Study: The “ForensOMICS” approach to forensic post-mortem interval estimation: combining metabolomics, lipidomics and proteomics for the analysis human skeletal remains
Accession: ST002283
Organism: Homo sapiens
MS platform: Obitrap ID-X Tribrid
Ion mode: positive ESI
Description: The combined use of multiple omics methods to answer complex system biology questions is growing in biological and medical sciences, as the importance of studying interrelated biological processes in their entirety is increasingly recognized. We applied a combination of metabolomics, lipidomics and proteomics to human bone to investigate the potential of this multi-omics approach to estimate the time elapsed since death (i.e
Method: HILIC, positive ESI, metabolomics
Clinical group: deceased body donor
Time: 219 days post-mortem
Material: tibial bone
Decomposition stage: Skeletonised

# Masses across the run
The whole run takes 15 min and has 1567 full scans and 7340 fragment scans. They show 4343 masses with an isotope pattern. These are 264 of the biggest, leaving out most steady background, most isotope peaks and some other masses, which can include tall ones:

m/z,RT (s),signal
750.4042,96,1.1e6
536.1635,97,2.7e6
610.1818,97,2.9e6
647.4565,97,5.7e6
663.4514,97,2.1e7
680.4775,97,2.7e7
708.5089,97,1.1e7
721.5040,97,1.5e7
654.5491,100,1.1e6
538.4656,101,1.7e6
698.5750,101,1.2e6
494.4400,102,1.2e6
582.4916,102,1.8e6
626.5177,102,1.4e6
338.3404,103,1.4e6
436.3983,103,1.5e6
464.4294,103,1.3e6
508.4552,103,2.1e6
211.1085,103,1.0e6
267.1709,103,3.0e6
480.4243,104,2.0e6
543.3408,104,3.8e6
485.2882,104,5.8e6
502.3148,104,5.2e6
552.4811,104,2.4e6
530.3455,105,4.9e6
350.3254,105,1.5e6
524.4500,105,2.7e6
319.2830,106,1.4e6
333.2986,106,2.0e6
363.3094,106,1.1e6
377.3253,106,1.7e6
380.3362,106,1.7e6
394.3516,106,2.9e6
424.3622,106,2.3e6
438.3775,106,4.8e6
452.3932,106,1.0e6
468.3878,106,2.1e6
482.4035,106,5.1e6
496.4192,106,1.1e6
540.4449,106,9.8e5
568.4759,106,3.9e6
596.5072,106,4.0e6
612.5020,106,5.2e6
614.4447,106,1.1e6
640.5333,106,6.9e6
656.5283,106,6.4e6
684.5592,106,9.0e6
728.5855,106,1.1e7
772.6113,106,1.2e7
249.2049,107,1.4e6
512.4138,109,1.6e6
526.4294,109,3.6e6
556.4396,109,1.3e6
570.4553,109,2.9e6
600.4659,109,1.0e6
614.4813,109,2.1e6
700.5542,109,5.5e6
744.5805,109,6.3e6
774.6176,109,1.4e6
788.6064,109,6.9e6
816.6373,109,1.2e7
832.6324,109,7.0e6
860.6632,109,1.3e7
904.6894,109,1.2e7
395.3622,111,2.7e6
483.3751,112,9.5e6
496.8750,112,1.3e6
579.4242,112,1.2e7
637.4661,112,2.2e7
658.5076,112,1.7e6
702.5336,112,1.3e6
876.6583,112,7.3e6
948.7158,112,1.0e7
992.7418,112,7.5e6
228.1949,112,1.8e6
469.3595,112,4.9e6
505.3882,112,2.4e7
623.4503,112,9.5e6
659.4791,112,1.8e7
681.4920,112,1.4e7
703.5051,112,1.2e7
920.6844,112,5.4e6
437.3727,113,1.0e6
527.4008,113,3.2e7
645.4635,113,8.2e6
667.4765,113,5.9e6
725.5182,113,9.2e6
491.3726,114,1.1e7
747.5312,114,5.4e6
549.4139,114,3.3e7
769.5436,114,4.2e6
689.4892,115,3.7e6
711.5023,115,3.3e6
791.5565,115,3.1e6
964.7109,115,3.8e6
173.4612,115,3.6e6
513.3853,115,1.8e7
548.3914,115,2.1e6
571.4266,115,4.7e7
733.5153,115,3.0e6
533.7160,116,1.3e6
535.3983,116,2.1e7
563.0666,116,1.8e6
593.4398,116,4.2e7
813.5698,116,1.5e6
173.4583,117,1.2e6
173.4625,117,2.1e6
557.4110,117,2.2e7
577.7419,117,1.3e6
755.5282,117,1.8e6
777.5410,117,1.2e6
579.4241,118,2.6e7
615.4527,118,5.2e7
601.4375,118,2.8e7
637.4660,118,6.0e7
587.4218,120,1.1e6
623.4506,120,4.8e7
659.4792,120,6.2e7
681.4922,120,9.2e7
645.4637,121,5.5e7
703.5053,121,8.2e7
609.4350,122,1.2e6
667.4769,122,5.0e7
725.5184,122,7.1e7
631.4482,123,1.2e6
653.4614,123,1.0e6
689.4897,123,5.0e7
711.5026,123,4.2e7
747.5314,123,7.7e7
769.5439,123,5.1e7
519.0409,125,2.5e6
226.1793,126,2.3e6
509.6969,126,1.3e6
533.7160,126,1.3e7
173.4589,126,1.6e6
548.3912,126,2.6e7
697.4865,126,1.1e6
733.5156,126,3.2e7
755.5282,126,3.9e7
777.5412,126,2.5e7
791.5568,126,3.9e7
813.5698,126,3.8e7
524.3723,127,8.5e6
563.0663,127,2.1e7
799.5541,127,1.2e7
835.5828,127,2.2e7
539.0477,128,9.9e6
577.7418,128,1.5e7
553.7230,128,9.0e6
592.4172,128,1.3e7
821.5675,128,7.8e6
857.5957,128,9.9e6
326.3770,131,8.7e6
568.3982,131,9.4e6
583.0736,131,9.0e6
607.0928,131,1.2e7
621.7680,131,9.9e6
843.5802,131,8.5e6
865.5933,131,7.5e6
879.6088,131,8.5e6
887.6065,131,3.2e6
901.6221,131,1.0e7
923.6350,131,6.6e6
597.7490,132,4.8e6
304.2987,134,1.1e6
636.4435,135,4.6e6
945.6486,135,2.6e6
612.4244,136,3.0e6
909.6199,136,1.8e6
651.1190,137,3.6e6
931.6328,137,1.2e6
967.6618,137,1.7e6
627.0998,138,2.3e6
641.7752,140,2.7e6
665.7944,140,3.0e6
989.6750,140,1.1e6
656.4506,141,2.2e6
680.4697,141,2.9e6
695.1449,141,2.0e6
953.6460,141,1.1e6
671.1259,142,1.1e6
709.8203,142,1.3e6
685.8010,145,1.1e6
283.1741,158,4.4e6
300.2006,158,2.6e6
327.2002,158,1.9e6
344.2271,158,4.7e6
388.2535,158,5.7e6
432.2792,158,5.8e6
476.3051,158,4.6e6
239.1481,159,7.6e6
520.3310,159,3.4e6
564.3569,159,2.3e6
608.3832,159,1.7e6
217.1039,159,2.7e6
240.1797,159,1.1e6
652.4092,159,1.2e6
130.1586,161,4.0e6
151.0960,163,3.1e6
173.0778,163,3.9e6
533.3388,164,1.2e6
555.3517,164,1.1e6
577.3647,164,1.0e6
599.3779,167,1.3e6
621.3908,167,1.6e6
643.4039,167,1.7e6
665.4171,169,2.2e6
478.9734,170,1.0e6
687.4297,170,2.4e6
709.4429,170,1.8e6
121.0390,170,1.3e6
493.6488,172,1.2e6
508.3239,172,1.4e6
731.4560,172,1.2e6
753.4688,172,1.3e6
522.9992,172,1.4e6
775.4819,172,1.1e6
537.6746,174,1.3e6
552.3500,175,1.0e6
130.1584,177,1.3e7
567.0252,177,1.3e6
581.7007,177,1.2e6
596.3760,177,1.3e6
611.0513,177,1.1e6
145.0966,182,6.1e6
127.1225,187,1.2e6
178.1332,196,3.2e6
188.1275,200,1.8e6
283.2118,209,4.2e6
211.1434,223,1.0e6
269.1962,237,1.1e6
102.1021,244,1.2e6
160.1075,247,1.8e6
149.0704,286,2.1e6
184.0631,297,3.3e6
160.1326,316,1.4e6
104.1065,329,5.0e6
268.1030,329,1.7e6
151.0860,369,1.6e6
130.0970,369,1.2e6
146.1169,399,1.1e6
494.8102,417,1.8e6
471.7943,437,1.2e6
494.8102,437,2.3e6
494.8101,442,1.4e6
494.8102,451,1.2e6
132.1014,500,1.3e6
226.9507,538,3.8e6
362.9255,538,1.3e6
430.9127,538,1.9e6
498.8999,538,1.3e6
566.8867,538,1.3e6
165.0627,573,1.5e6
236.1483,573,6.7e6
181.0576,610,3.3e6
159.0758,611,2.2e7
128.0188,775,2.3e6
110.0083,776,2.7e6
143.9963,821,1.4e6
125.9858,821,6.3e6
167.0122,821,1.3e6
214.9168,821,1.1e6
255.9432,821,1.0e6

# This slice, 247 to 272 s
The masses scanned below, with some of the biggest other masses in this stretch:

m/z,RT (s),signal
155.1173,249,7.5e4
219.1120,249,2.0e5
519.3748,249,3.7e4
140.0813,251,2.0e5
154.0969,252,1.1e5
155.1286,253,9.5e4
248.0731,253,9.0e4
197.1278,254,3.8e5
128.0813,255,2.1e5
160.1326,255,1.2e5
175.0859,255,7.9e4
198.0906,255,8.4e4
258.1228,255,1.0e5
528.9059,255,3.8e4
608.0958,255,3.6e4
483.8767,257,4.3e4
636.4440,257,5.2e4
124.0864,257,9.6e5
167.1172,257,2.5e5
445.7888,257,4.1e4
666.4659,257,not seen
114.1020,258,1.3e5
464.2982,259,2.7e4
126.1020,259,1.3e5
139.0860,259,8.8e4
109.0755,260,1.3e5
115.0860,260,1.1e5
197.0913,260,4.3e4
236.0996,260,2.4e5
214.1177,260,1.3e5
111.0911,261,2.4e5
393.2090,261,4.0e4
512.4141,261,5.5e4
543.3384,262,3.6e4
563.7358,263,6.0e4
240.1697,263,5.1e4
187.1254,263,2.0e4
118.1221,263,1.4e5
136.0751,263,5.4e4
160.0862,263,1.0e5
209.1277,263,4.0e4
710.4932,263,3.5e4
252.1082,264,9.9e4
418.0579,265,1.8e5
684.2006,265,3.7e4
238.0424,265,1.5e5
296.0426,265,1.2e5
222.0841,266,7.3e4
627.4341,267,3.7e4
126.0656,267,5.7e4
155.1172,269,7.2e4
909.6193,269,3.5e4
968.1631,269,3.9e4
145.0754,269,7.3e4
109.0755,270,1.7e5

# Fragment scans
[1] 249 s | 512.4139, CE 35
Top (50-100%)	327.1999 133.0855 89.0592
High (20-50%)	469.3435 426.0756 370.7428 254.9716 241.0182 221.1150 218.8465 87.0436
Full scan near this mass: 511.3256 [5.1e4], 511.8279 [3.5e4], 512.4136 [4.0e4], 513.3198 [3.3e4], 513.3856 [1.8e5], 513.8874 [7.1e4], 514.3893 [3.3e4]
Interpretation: [M+NH4]+ of C26H54O8; a weak lead is Dodecylheptaglycol, CCCCCCCCCCCCOCCOCCOCCOCCOCCOCCOCCO or something close to it.
Peak formulas, by exact mass:
m/z 327.1999 C14H31O8+
m/z 133.0855 C6H13O3+
m/z 89.0592 C4H9O2+
m/z 87.0436 C4H7O2+
Ranked candidates for C26H54O8 [M+NH4]+:
Dodecylheptaglycol, CCCCCCCCCCCCOCCOCCOCCOCCOCCOCCOCCO: 0.27
other: 0.73

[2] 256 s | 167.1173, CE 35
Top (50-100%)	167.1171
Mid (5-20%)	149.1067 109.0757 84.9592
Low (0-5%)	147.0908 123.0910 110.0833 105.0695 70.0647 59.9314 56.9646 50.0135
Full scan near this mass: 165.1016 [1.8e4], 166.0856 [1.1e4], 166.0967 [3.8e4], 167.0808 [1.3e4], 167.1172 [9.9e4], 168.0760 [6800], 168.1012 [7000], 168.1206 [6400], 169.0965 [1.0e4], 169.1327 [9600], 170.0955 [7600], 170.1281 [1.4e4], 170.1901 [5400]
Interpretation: Likely formula C9H14N2O ([M+H]+, ion C9H15N2O+).
Peak formulas, by exact mass:
m/z 167.1171 precursor
m/z 149.1067 C9H13N2+ loss of H2O
m/z 123.0910 C7H11N2+ loss of C2H4O
m/z 109.0757 C6H9N2+ loss of C3H6O
m/z 105.0695 C8H9+ loss of CH6N2O
m/z 70.0647 C4H8N+ loss of C5H7NO

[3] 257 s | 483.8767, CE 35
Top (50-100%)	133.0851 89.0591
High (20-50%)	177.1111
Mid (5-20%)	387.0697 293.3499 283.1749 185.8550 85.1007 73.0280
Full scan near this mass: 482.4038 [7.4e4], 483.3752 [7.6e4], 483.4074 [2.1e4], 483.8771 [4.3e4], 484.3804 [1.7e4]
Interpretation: Formula: undetermined. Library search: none. The spectrum may be mixed.

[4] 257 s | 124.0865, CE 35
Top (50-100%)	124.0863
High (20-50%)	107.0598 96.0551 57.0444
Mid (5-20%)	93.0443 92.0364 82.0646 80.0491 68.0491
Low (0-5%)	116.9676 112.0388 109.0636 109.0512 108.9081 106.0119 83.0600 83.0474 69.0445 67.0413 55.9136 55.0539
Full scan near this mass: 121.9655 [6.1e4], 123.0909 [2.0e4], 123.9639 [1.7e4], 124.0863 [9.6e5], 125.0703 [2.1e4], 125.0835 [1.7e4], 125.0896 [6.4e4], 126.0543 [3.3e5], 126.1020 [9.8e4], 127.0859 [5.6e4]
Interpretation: The ion is C6H10N3+.
Peak formulas, by exact mass:
m/z 124.0863 precursor
m/z 107.0598 C6H7N2+ loss of NH3
m/z 96.0551 C4H6N3+ loss of C2H4
m/z 93.0443 C5H5N2+ loss of CH5N
m/z 92.0364 C5H4N2+•
m/z 83.0600 C4H7N2+ loss of C2H3N
m/z 82.0646 C5H8N+ loss of CH2N2
m/z 80.0491 C5H6N+ loss of CH4N2
m/z 69.0445 C3H5N2+ loss of C3H5N
m/z 68.0491 C4H6N+ loss of C2H4N2
m/z 57.0444 C2H5N2+ loss of C4H5N
m/z 55.0539 C4H7+ loss of C2H3N3

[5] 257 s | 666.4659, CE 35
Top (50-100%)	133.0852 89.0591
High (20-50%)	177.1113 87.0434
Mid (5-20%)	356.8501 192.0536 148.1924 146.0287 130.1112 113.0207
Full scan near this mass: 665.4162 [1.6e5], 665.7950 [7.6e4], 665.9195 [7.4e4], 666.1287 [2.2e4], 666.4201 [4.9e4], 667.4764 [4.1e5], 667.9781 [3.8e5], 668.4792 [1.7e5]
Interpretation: Formula: undetermined. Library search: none.

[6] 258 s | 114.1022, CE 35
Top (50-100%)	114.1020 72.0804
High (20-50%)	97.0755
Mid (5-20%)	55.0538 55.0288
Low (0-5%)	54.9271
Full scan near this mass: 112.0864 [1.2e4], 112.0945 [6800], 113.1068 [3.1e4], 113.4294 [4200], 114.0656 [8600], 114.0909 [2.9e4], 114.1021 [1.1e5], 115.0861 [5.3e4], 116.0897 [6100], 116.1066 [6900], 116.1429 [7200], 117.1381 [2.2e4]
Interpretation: Likely formula C5H11N3 ([M+H]+, ion C5H12N3+).
Peak formulas, by exact mass:
m/z 114.1020 precursor
m/z 97.0755 C5H9N2+ loss of NH3
m/z 72.0804 C4H10N+ loss of CH2N2
m/z 55.0538 C4H7+ loss of CH5N3
m/z 55.0288 C2H3N2+ loss of C3H9N
Ranked candidates for C5H11N3 [M+H]+:
2-but-3-enylguanidine, C=CCCN=C(N)N: 0.05
pyrrolidine-1-carboximidamide, N=C(N)N1CCCC1: 0.05
4,5,6,7-tetrahydro-1H-1,3-diazepin-2-amine, NC1=NCCCCN1: 0.03
other: 0.87

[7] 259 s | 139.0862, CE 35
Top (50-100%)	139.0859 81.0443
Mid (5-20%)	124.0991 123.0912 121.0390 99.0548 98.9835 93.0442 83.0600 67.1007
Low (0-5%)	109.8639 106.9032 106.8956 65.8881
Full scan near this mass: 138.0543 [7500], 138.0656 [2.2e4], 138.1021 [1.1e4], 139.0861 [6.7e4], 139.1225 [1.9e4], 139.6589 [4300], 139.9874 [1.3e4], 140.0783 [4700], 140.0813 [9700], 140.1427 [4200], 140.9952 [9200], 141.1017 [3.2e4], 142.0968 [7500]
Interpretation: Likely formula C7H10N2O ([M+H]+, ion C7H11N2O+).
Peak formulas, by exact mass:
m/z 139.0859 precursor
m/z 99.0548 C4H7N2O+ loss of C3H4
m/z 93.0442 C5H5N2+ loss of C2H6O
m/z 83.0600 C4H7N2+ loss of C3H4O
m/z 81.0443 C4H5N2+ loss of C3H6O
Ranked candidates for C7H10N2O [M+H]+:
4-(1H-imidazol-5-yl)butan-2-one, CC(=O)CCc1cnc[nH]1: 0.34
other: 0.66

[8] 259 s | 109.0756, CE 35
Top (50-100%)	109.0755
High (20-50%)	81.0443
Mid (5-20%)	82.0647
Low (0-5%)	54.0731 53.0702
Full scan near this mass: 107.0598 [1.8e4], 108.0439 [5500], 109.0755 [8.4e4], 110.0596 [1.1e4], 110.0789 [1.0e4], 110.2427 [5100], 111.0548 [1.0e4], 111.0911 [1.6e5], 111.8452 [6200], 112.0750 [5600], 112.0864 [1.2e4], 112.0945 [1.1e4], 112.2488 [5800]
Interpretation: Likely formula C6H8N2 ([M+H]+, ion C6H9N2+).
Peak formulas, by exact mass:
m/z 109.0755 precursor
m/z 82.0647 C5H8N+ loss of HCN
m/z 81.0443 C4H5N2+ loss of C2H4
Ranked candidates for C6H8N2 [M+H]+:
1,3-diazabicyclo[2.2.2]octa-2,5-diene, C1=CN2C=NC1CC2: 0.15
6-ethyl-1,2-diazabicyclo[3.1.0]hexa-2,4-diene, CCC1c2ccnn21: 0.06
2-(azetidin-1-yl)azete, C1=CC(N2CCC2)=N1: 0.05
other: 0.74

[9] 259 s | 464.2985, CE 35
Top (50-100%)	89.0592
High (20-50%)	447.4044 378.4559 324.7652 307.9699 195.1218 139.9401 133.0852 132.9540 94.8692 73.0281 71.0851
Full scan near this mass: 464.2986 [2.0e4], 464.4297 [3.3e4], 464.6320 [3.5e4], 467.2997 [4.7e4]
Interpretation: The ion is C26H42NO6+. A better scan would help confirm this. The spectrum may be mixed.
Peak formulas, by exact mass:
m/z 195.1218 C8H19O5+
m/z 73.0281 C3H5O2+
m/z 71.0851 C5H11+

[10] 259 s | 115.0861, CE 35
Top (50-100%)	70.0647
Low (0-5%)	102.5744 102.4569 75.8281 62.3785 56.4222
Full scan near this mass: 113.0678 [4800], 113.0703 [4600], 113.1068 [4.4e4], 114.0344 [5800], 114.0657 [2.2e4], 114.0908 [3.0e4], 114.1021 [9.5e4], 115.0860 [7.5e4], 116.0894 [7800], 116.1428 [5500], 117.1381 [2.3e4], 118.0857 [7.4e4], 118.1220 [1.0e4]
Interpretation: Likely formula C5H10N2O ([M+H]+, ion C5H11N2O+). A better scan would help confirm this.
Peak formulas, by exact mass:
m/z 70.0647 C4H8N+ loss of CH3NO
Ranked candidates for C5H10N2O [M+H]+:
prolinamide, NC(=O)C1CCCN1: 0.10
3-aminopiperidin-2-one, NC1CCCNC1=O: 0.04
other: 0.86

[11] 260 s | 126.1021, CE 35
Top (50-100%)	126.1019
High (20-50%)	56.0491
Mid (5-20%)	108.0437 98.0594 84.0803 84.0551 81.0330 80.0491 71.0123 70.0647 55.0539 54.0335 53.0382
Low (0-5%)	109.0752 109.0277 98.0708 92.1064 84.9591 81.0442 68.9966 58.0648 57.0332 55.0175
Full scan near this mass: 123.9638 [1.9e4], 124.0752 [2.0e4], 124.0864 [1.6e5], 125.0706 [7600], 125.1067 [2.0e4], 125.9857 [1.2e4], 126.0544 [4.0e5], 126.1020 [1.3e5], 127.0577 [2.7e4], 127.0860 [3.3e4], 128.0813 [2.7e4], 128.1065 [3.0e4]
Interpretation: Comes out with scan 8, and the two masses fit one molecule, C6H8N2, as [M+H]+ there and [M+NH4]+ here. So this ion is probably C6H12N3+.
Peak formulas, by exact mass:
m/z 126.1019 precursor
m/z 109.0752 C6H9N2+ loss of NH3
m/z 98.0708 C4H8N3+ loss of C2H4
m/z 84.0803 C5H10N+ loss of CH2N2
m/z 84.0551 C3H6N3+ loss of C3H6
m/z 81.0442 C4H5N2+ loss of C2H7N
m/z 80.0491 C5H6N+ loss of CH6N2
m/z 70.0647 C4H8N+ loss of C2H4N2
m/z 58.0648 C3H8N+ loss of C3H4N2
m/z 56.0491 C3H6N+ loss of C3H6N2
m/z 55.0539 C4H7+ loss of C2H5N3
m/z 54.0335 C3H4N+ loss of C3H8N2
m/z 53.0382 C4H5+ loss of C2H7N3

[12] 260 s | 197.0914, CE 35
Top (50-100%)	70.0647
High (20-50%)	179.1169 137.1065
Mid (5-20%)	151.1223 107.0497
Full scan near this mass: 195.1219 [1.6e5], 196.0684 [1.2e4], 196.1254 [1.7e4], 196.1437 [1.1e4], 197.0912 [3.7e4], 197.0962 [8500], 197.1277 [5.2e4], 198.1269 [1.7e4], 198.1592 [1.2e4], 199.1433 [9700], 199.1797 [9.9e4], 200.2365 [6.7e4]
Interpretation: Best ion formula, uncertain: C9H13N2O3+. The spectrum may be mixed.
Peak formulas, by exact mass:
m/z 70.0647 C4H8N+

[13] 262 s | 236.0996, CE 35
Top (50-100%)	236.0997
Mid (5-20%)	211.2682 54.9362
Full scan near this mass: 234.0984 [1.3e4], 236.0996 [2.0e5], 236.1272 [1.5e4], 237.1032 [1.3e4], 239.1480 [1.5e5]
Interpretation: The ion is C9H15N3NaO3+. Another ion of the same compound would help confirm this.

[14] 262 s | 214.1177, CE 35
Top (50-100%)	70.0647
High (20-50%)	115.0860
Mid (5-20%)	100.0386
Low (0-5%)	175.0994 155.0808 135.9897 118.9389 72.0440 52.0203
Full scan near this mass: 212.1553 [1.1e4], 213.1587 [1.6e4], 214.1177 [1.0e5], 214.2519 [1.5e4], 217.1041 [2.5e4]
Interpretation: Likely formula C9H15N3O3 ([M+H]+, ion C9H16N3O3+).
Peak formulas, by exact mass:
m/z 115.0860 C5H11N2O+ loss of C4H5NO2
m/z 100.0386 C4H6NO2+
m/z 70.0647 C4H8N+
Ranked candidates for C9H15N3O3 [M+H]+:
1-(2-acetamidoacetyl)pyrrolidine-2-carboxamide, CC(=O)NCC(=O)N1CCCC1C(N)=O: 0.46
other: 0.54

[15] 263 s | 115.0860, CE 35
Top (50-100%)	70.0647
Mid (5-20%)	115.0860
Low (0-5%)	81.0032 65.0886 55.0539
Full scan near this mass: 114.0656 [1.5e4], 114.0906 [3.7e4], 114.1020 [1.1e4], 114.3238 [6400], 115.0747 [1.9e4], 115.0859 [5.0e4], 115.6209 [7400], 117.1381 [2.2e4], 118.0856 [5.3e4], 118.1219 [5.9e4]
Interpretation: Likely formula C5H10N2O ([M+H]+, ion C5H11N2O+). A better scan would help confirm this.
Peak formulas, by exact mass:
m/z 115.0860 precursor
m/z 70.0647 C4H8N+ loss of CH3NO
m/z 55.0539 C4H7+ loss of CH4N2O
Ranked candidates for C5H10N2O [M+H]+:
prolinamide, NC(=O)C1CCCN1: 0.10
3-aminopiperidin-2-one, NC1CCCNC1=O: 0.04
other: 0.86

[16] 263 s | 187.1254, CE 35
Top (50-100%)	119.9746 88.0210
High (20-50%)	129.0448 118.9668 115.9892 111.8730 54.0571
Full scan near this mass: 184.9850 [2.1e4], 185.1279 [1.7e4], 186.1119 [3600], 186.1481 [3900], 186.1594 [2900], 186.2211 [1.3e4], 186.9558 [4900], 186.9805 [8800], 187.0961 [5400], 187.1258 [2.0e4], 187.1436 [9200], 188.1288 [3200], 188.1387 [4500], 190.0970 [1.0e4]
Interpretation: The ion is C9H19N2S+. A better scan would help confirm this. Some main peaks are unassigned, so the spectrum may be mixed. The spectrum may be mixed.

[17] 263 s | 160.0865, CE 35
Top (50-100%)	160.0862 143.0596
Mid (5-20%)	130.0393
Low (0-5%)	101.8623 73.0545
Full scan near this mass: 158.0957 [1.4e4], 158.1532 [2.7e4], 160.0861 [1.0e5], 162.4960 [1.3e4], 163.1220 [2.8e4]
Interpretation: Likely formula C9H9N3 ([M+H]+, ion C9H10N3+).
Peak formulas, by exact mass:
m/z 160.0862 precursor
m/z 143.0596 C9H7N2+ loss of NH3
m/z 130.0393 C7H4N3+ loss of C2H6
Ranked candidates for C9H9N3 [M+H]+:
4-methyl-2-quinazolinamine, Cc1nc(N)nc2ccccc12: 0.10
other: 0.90

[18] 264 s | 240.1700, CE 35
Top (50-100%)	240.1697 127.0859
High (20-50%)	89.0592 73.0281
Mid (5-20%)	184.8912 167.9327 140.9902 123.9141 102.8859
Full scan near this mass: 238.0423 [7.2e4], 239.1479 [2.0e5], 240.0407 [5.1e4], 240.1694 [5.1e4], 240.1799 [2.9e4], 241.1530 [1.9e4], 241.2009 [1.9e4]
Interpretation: The ion is C12H22N3O2+. A better scan would help confirm this. The spectrum may be mixed.
Peak formulas, by exact mass:
m/z 240.1697 precursor
m/z 127.0859 C6H11N2O+
m/z 73.0281 C3H5O2+

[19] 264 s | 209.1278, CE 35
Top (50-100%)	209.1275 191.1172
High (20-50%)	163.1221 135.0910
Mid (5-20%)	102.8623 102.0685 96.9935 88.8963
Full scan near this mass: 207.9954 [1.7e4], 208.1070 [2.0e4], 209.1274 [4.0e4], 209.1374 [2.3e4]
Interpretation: The ion is C11H17N2O2+.
Peak formulas, by exact mass:
m/z 209.1275 precursor
m/z 191.1172 C11H15N2O+ loss of H2O
m/z 163.1221 C10H15N2+ loss of CH2O2
m/z 135.0910 C8H11N2+ loss of C3H6O2

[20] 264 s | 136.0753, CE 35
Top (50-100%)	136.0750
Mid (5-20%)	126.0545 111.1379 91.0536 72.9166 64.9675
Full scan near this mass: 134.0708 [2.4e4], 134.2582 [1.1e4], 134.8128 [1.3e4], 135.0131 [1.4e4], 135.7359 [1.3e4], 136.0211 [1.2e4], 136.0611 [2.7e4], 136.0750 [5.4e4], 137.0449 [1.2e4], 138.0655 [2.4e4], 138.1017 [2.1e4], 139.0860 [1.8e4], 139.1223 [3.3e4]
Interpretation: The ion is C8H10NO+.

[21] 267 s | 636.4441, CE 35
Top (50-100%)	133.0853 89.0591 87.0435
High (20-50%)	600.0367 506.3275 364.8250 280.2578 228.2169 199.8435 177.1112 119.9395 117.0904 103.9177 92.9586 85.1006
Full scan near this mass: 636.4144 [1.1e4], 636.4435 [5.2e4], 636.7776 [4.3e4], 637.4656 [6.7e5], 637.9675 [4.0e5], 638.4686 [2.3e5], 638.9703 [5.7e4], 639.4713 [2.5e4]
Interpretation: Formula: undetermined. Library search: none. The spectrum may be mixed.

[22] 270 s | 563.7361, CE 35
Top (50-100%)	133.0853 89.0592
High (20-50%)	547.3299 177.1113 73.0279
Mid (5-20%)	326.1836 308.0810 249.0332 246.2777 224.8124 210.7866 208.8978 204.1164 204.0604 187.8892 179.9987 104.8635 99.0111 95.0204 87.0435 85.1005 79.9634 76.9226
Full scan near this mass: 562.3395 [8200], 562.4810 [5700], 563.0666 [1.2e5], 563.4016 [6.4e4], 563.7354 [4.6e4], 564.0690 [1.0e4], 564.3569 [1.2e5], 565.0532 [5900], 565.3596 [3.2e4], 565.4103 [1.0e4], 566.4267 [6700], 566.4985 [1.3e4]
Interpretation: Formula: undetermined. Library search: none. The spectrum may be mixed.

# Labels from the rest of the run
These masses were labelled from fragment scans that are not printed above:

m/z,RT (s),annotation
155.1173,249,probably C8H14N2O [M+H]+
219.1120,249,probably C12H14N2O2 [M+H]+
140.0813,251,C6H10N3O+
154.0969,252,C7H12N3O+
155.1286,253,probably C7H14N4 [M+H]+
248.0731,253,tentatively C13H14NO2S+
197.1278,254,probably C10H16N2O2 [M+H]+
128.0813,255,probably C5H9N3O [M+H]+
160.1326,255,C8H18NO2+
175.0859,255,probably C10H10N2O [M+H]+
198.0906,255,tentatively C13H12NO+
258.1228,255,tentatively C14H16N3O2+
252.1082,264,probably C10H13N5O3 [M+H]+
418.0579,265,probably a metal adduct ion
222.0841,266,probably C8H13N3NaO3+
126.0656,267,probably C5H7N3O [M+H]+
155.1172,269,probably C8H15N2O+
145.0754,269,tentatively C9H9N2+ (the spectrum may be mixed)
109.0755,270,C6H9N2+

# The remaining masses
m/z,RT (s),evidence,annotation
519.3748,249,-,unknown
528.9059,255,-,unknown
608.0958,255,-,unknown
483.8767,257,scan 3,unknown
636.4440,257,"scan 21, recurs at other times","unknown (perhaps background, or a peak's tail)"
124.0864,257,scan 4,C6H10N3+
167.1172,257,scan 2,probably C9H14N2O [M+H]+
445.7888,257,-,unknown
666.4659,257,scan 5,unknown
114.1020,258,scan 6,probably C5H11N3 [M+H]+
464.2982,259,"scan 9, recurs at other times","probably C26H42NO6+ (the spectrum may be mixed) (perhaps background, or a peak's tail)"
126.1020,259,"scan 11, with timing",probably [M+NH4]+ of the molecule that gives 109.0755 (C6H8N2)
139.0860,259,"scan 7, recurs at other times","probably C7H10N2O [M+H]+ (perhaps background, or a peak's tail)"
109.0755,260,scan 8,probably C6H8N2 [M+H]+
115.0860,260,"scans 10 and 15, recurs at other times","probably C5H10N2O [M+H]+ (perhaps background, or a peak's tail)"
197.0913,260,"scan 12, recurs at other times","tentatively C9H13N2O3+ (the spectrum may be mixed) (perhaps background, or a peak's tail)"
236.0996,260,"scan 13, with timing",probably [M+Na]+ of the molecule that gives 214.1177 (C9H15N3O3)
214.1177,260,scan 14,probably C9H15N3O3 [M+H]+
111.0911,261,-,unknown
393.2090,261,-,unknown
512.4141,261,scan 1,"tentatively Dodecylheptaglycol or an isomer, C26H54O8 [M+NH4]+, usually a lab contaminant"
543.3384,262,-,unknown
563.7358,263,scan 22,unknown
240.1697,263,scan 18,probably C12H22N3O2+ (the spectrum may be mixed)
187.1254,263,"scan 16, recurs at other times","probably C9H19N2S+ (the spectrum may be mixed) (perhaps background, or a peak's tail)"
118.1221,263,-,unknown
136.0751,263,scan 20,probably C8H10NO+
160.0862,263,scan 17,probably C9H9N3 [M+H]+
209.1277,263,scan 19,C11H17N2O2+
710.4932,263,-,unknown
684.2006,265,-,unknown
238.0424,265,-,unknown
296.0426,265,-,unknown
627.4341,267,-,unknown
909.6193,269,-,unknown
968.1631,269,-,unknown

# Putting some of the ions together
- At 260 s, 2 masses probably come from one molecule, C6H8N2: 109.0755 [M+H]+ and 126.1020 [M+NH4]+.
- At 260 s, 2 masses probably come from one molecule, C9H15N3O3: 214.1177 [M+H]+ and 236.0996 [M+Na]+.